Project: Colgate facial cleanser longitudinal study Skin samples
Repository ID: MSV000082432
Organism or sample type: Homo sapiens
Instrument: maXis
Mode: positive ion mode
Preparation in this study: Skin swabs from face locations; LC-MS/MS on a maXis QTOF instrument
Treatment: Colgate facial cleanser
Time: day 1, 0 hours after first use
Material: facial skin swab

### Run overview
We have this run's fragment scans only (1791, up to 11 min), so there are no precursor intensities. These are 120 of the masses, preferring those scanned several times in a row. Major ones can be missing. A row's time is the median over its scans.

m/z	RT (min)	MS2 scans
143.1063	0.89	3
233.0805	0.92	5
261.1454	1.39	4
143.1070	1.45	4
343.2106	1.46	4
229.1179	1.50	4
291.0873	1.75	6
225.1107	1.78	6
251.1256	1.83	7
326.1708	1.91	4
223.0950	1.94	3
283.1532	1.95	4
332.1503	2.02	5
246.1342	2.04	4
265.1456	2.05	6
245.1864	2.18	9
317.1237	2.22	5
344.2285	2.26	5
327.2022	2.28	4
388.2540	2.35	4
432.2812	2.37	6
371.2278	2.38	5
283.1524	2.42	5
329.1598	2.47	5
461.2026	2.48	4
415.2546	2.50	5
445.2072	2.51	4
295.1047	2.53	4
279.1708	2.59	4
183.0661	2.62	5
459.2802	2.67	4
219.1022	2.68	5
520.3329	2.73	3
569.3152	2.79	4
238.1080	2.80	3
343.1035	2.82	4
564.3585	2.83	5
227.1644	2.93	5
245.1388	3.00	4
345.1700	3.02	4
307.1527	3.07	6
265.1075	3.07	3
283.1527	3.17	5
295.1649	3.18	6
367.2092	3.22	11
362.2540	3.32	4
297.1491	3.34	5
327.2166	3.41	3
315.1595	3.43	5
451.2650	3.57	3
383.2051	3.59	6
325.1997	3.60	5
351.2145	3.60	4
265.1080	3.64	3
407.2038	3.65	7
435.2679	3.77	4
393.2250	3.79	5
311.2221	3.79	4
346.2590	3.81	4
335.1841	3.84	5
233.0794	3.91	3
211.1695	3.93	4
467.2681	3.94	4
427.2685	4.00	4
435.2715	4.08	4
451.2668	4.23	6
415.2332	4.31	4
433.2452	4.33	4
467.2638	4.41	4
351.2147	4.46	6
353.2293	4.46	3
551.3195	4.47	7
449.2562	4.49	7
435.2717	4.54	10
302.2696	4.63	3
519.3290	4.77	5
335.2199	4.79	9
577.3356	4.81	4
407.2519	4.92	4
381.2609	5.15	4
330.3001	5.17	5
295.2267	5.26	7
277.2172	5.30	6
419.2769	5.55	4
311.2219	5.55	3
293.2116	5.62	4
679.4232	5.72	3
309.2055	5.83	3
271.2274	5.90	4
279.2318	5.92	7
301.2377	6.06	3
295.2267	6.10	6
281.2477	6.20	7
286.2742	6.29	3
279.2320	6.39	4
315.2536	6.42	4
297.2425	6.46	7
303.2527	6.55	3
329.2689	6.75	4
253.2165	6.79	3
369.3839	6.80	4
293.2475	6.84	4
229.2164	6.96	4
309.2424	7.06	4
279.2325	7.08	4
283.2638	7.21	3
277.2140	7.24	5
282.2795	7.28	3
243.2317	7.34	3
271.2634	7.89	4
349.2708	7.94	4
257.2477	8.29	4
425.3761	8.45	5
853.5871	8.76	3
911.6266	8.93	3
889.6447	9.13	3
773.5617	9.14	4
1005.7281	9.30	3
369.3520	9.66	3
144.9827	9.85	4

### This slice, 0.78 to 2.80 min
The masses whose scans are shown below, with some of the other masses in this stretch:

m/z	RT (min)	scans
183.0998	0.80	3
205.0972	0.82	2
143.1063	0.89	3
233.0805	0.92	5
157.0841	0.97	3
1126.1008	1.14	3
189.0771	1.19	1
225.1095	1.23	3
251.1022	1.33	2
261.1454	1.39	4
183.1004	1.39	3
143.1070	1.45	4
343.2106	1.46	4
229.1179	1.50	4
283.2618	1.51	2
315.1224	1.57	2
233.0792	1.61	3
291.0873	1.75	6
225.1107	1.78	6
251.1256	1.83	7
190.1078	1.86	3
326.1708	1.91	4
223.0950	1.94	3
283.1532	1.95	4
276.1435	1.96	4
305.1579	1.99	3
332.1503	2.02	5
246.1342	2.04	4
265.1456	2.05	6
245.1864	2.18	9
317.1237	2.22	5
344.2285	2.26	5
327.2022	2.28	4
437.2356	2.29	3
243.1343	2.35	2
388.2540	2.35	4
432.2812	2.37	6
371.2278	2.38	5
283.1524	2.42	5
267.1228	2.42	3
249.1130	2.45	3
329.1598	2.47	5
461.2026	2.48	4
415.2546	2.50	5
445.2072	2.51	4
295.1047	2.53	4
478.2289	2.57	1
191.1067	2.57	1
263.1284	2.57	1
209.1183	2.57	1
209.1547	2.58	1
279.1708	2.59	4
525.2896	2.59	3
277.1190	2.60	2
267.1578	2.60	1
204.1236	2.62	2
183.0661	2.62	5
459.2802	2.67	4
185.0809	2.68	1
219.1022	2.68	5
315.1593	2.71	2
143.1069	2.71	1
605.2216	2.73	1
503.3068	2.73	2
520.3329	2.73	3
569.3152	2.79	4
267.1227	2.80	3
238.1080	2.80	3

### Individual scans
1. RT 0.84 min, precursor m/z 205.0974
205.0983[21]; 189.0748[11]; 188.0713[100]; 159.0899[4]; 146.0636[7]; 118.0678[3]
Neutral formula C11H12N2O2 ([M+H]+); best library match Tryptophan, SMILES NC(Cc1c[nH]c2ccccc12)C(=O)O. Regioisomers cannot be ruled out by MS2.

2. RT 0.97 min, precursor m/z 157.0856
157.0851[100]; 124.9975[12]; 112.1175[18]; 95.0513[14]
Ion formula probably C8H13O3+.

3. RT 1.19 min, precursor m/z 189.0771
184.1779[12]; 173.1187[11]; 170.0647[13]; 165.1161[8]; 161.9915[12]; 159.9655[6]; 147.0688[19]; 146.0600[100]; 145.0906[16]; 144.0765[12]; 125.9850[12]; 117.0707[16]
Tentative formulas, best first: C9H9N4O+, score 0.25.

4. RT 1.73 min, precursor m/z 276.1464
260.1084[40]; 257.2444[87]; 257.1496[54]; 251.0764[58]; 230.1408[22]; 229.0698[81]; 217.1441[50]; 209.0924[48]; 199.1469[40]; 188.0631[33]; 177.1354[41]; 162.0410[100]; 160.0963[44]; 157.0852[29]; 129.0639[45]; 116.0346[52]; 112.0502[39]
Precursor loses CH2O2 to 230.1408. Fragments with one fitting formula: 116.0346 C4H6NO3+.

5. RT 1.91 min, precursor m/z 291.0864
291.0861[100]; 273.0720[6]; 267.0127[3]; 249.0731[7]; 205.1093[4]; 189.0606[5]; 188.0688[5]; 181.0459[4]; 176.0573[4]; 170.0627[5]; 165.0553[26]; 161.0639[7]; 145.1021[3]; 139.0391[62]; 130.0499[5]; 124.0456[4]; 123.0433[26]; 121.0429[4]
Assigned product ions: 139.0391 C7H7O3+, 123.0433 C7H7O2+. C15H15O6+; most likely C15H14O6 as [M+H]+. No structure assigned.
Chance of each structure for C15H14O6 [M+H]+:
  epicatechin, Oc1cc(O)c2c(c1)OC(c1ccc(O)c(O)c1)C(O)C2 (0.34)
  2-(2,3-dihydroxyphenyl)-3,4-dihydro-2H-chromene-3,5,7-triol, Oc1cc(O)c2c(c1)OC(c1cccc(O)c1O)C(O)C2 (0.11)
  O=C1C=CC(C2Oc3cc(O)cc(O)c3CC2O)CC1=O (0.07)
  not listed (0.48)

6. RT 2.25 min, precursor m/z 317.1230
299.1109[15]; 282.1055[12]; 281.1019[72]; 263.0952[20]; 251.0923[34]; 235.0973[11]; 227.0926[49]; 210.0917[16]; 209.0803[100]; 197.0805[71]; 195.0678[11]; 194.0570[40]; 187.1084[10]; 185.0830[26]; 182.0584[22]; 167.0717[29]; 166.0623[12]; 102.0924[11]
Assigned product ions: 299.1109 C14H19O7+, 281.1019 C14H17O6+, 251.0923 C13H15O5+, 227.0926 C11H15O5+, 209.0803 C11H13O4+, 197.0805 C10H13O4+. Ion formula C14H21O8+; adduct and structure open. May be an in-source fragment.

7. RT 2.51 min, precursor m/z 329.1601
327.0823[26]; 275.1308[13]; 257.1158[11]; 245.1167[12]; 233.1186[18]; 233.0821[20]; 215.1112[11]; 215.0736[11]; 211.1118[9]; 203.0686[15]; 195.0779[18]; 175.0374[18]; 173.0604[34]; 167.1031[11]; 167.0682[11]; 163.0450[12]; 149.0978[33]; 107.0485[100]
Peaks explained: 233.0821 C13H13O4+, 173.0604 C11H9O2+, 107.0485 C7H7O+. C16H25O7+; most likely C16H24O7 as [M+H]+. No structure assigned.
Chance of each structure for C16H24O7 [M+H]+:
  Rhododendrin, CC(CCc1ccc(O)cc1)OC1OC(CO)C(O)C(O)C1O (0.38)
  CC(O)CCc1ccc(OC2OC(CO)C(O)C(O)C2O)cc1 (0.05)
  not listed (0.57)

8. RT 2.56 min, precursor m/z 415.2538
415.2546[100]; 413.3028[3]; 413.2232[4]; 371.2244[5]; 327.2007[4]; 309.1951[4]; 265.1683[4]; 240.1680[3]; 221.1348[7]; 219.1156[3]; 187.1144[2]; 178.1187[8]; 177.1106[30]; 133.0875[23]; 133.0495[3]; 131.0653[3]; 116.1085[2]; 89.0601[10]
Fragments: 371.2244 C16H35O9+, 327.2007 C14H31O8+, 219.1156 C17H15+, 177.1106 C8H17O4+, 133.0495 C5H9O4+, 89.0601 C4H9O2+. [M+H]+ of C18H38O10, probably Nonaethylene glycol, OCCOCCOCCOCCOCCOCCOCCOCCOCCO.
Chance of each structure for C18H38O10 [M+H]+:
  Nonaethylene glycol, OCCOCCOCCOCCOCCOCCOCCOCCOCCO (0.79)
  OCCOCCOCCOCC(COCCO)COCCOCCOCCO (0.08)
  OCCOCCOCCOCCOCCOCC(O)CCC(CO)(CO)CO (0.04)
  not listed (0.09)

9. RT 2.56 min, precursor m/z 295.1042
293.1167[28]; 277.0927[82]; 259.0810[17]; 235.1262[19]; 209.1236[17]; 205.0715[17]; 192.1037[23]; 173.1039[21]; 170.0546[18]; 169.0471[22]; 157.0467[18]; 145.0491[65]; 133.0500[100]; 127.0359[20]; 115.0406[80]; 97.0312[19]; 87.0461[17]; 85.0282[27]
Tentative formulas, best first: C12H15N4O5+, score 0.22. Precursor loses H2O to 277.0927, C6H10O5 to 133.0500, C6H12O6 to 115.0406. Fragments with one fitting formula: 170.0546 C6H8N3O3+, 85.0282 C4H5O2+.

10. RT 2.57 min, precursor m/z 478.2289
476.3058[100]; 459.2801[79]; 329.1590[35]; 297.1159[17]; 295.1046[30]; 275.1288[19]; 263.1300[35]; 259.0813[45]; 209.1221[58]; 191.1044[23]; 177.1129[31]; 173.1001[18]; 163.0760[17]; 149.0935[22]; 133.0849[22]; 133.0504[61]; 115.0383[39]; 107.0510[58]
Assigned product ions: 259.0813 C11H15O7+, 133.0504 C5H9O4+. Ion formula C21H36NO11+; adduct and structure open.

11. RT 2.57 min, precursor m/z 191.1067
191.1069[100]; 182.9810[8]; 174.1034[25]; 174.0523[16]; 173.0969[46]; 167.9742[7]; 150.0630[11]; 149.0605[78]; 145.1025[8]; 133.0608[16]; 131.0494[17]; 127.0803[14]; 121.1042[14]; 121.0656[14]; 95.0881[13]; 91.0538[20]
Fragments: 173.0969 C12H13O+, 149.0605 C9H9O2+, 131.0494 C9H7O+, 121.0656 C8H9O+, 91.0538 C7H7+. Ion formula C12H15O2+; adduct and structure open. May be an in-source fragment.

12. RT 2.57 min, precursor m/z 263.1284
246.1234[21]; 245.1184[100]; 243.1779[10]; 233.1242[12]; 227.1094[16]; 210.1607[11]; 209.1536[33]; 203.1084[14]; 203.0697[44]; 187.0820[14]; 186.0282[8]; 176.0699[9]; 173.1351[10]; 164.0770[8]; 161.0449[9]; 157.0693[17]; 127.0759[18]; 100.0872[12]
Fragments: 245.1184 C15H17O3+, 203.0697 C12H11O3+. Ion formula probably C15H19O4+. May be an in-source fragment.

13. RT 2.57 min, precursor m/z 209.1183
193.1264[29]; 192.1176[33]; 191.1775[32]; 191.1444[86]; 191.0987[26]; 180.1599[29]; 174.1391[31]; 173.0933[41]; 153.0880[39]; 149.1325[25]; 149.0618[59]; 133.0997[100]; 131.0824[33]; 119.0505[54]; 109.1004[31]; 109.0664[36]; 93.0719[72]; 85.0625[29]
Ion formula C12H17O3+; adduct and structure open. This scan alone may not settle the call. Much of the strong signal is not assigned to this ion.

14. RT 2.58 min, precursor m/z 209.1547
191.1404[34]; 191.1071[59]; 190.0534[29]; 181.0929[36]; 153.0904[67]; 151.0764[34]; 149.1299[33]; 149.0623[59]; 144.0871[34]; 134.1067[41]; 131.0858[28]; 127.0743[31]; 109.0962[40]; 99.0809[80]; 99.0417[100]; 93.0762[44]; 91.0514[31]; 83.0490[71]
Fragments with one fitting formula: 151.0764 C9H11O2+.

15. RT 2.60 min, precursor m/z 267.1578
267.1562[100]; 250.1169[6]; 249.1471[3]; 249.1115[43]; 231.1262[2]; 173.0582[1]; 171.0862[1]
Ion formula C13H24NaO4+; adduct and structure open.

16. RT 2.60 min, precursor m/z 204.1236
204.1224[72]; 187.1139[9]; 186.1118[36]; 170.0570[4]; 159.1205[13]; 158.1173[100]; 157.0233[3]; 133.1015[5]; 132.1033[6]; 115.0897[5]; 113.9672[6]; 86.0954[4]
Ion formula C9H18NO4+; adduct and structure open. This scan alone may not settle the call.

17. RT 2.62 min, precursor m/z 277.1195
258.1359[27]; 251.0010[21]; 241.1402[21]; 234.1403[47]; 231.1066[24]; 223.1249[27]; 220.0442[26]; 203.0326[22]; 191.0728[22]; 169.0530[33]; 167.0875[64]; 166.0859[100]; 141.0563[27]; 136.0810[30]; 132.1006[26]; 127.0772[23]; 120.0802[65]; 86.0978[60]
Ion formula probably C14H17N2O4+. This scan alone may not settle the call.

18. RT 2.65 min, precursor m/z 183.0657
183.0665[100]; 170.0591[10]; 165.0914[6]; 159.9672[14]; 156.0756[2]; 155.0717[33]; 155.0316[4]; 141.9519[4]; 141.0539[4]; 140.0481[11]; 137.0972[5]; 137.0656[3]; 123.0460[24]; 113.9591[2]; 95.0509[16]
Ion formula C9H11O4+; adduct and structure open. This scan alone may not settle the call.

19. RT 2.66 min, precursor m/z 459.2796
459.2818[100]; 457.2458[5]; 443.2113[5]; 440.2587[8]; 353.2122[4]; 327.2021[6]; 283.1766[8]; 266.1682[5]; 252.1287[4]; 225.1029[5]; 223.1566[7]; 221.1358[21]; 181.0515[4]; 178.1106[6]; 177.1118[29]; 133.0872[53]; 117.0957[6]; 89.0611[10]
Ion formula C20H43O11+; adduct and structure open. This scan alone may not settle the call.

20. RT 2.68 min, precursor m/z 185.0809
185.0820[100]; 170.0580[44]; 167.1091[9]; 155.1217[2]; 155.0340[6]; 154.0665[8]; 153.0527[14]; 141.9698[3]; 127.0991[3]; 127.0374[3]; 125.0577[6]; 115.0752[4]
C9H13O4+; most likely C9H12O4 as [M+H]+. No structure assigned. Class: Phenols. This scan alone may not settle the call.
Chance of each structure for C9H12O4 [M+H]+:
  3,4,5-Trimethoxyphenol, COc1cc(O)cc(OC)c1OC (0.19)
  2,3,5-trimethoxyphenol, COc1cc(O)c(OC)c(OC)c1 (0.05)
  ubiquinol-0, COc1c(O)cc(C)c(O)c1OC (0.04)
  2,4,6-Trimethoxyphenol, COc1cc(OC)c(O)c(OC)c1 (0.04)
  not listed (0.68)

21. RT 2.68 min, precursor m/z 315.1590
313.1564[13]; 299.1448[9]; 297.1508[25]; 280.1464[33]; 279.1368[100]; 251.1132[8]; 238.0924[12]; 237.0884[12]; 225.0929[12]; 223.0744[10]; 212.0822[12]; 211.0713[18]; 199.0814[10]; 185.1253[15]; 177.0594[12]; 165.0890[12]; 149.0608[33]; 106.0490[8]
Ion formula C19H23O4+; adduct and structure open. This scan alone may not settle the call.

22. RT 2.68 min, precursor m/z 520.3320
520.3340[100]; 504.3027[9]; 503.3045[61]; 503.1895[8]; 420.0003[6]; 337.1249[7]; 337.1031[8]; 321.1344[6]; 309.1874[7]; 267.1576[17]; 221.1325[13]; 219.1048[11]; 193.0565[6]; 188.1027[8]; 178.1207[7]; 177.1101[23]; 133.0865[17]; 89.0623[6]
Assigned product ions: 503.3045 C22H47O12+, 267.1576 C15H23O4+. [M+NH4]+ of C22H46O12, probably undecaethylene glycol, OCCOCCOCCOCCOCCOCCOCCOCCOCCOCCOCCO.
Chance of each structure for C22H46O12 [M+NH4]+:
  undecaethylene glycol, OCCOCCOCCOCCOCCOCCOCCOCCOCCOCCOCCO (0.83)
  not listed (0.17)

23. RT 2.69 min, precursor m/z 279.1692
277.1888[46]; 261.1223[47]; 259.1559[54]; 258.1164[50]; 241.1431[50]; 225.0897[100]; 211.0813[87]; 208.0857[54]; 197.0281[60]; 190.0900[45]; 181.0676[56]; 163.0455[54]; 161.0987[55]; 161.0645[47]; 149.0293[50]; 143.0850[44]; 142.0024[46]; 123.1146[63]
Ion formula probably C15H23N2O3+.

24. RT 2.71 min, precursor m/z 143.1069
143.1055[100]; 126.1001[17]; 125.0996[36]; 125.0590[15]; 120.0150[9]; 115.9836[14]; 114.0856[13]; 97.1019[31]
Ion formula C8H15O2+; adduct and structure open. This scan alone may not settle the call.

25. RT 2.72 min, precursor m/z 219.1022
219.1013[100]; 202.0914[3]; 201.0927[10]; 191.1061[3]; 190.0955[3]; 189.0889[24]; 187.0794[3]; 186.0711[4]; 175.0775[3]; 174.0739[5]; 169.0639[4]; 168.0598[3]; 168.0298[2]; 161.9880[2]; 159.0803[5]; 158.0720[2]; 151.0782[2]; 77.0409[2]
Peaks explained: 191.1061 C12H15O2+, 169.0639 C12H9O+, 159.0803 C11H11O+. C13H15O3+; most likely C13H14O3 as [M+H]+. No structure assigned.

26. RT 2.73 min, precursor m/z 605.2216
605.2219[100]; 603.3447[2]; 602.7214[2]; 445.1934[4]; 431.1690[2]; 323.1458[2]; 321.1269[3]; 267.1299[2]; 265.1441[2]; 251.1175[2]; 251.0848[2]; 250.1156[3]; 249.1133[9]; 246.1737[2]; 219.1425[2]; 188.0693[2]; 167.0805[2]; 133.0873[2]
Tentatively Lyoniresinol 9'-glucoside, COc1cc(C2c3c(cc(OC)c(O)c3OC)CC(CO)C2COC2OC(CO)C(O)C(O)C2O)cc(OC)c1O or a related isomer (C28H38O13, [M+Na]+). This scan alone may not settle the call.

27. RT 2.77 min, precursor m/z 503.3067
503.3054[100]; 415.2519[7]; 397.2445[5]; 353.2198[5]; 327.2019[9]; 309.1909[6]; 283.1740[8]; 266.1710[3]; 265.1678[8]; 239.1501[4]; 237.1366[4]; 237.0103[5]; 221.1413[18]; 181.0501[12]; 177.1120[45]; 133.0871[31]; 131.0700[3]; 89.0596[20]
Appears at about the same time as scan 22, and together they fit one molecule, C22H46O12, as [M+NH4]+ there and [M+H]+ here. Peaks explained: 177.1120 C8H17O4+, 89.0596 C4H9O2+. [M+H]+ of C22H46O12, probably undecaethylene glycol, OCCOCCOCCOCCOCCOCCOCCOCCOCCOCCOCCO.
Chance of each structure for C22H46O12 [M+H]+:
  undecaethylene glycol, OCCOCCOCCOCCOCCOCCOCCOCCOCCOCCOCCO (0.75)
  not listed (0.25)

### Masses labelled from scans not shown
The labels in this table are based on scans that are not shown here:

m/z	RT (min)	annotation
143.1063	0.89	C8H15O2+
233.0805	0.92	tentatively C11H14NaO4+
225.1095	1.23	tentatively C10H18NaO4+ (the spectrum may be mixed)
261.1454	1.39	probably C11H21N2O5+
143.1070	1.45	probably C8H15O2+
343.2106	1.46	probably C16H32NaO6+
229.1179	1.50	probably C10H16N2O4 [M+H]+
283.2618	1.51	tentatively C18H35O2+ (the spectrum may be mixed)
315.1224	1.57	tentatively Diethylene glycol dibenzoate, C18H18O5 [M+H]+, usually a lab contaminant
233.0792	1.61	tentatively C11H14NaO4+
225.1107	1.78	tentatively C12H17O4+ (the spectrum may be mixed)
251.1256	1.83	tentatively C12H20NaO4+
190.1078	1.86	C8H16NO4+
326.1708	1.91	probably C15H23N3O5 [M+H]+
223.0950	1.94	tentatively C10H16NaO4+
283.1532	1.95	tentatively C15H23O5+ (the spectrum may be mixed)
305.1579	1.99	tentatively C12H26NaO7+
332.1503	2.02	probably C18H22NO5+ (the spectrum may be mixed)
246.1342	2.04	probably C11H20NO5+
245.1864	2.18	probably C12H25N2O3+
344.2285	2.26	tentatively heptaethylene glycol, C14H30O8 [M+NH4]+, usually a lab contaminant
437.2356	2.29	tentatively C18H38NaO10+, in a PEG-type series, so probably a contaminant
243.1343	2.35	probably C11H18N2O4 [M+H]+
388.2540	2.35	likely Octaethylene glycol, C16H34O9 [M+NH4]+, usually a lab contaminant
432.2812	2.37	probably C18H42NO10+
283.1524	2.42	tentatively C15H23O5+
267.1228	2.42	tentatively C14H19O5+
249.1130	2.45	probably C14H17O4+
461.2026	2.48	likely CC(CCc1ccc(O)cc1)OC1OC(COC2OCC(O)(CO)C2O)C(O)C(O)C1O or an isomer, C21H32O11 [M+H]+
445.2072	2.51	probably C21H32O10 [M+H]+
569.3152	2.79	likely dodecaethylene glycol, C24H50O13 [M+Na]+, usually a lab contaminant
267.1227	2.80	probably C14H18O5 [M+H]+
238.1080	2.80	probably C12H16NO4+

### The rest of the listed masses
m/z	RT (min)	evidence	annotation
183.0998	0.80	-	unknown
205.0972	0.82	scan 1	putatively Tryptophan, C11H12N2O2 [M+H]+
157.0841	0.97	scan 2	tentatively C8H13O3+
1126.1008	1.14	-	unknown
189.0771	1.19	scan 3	unknown
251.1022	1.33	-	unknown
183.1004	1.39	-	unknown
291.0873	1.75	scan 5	probably C15H14O6 [M+H]+
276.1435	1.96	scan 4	unknown
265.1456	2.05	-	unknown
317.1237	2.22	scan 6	C14H21O8+
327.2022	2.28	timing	probably [M+H]+ of the molecule that gives 344.2285 (tentatively heptaethylene glycol), usually a lab contaminant
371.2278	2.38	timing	probably [M+H]+ of the molecule that gives 388.2540 (likely Octaethylene glycol), usually a lab contaminant
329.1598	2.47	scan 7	probably C16H24O7 [M+H]+
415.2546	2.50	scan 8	likely Nonaethylene glycol, C18H38O10 [M+H]+, usually a lab contaminant
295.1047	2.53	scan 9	unknown
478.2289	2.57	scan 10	probably C21H36NO11+
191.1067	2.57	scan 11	C12H15O2+
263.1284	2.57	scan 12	tentatively C15H19O4+
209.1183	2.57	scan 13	probably C12H17O3+ (the spectrum may be mixed)
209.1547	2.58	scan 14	unknown
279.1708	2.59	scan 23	tentatively C15H23N2O3+
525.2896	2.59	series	likely a PEG-type polymer or detergent, one of a series with steps of C2H4O
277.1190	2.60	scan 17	tentatively C14H17N2O4+
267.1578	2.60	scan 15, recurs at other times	probably C13H24NaO4+ (perhaps background, or a peak's tail)
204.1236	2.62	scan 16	probably C9H18NO4+
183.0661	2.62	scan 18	probably C9H11O4+
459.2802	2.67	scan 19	probably C20H43O11+, in a PEG-type series, so probably a contaminant
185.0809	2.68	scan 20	probably C9H12O4 [M+H]+
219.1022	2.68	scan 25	probably C13H14O3 [M+H]+
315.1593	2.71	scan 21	probably C19H23O4+
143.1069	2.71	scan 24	probably C8H15O2+
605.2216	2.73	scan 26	tentatively Lyoniresinol 9'-glucoside or an isomer, C28H38O13 [M+Na]+
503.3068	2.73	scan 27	likely undecaethylene glycol, C22H46O12 [M+H]+, usually a lab contaminant
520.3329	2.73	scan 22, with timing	probably [M+NH4]+ of the molecule that gives 503.3068 (likely undecaethylene glycol), usually a lab contaminant

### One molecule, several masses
- At 2.26 min, 2 masses probably come from one molecule, tentatively heptaethylene glycol (C14H30O8), usually a lab contaminant: 344.2285 [M+NH4]+ and 327.2022 [M+H]+.
- At 2.35 min, 2 masses probably come from one molecule, likely Octaethylene glycol (C16H34O9), usually a lab contaminant: 388.2540 [M+NH4]+ and 371.2278 [M+H]+.
- At 2.73 min, 2 masses probably come from one molecule, likely undecaethylene glycol (C22H46O12), usually a lab contaminant: 503.3068 [M+H]+ and 520.3329 [M+NH4]+.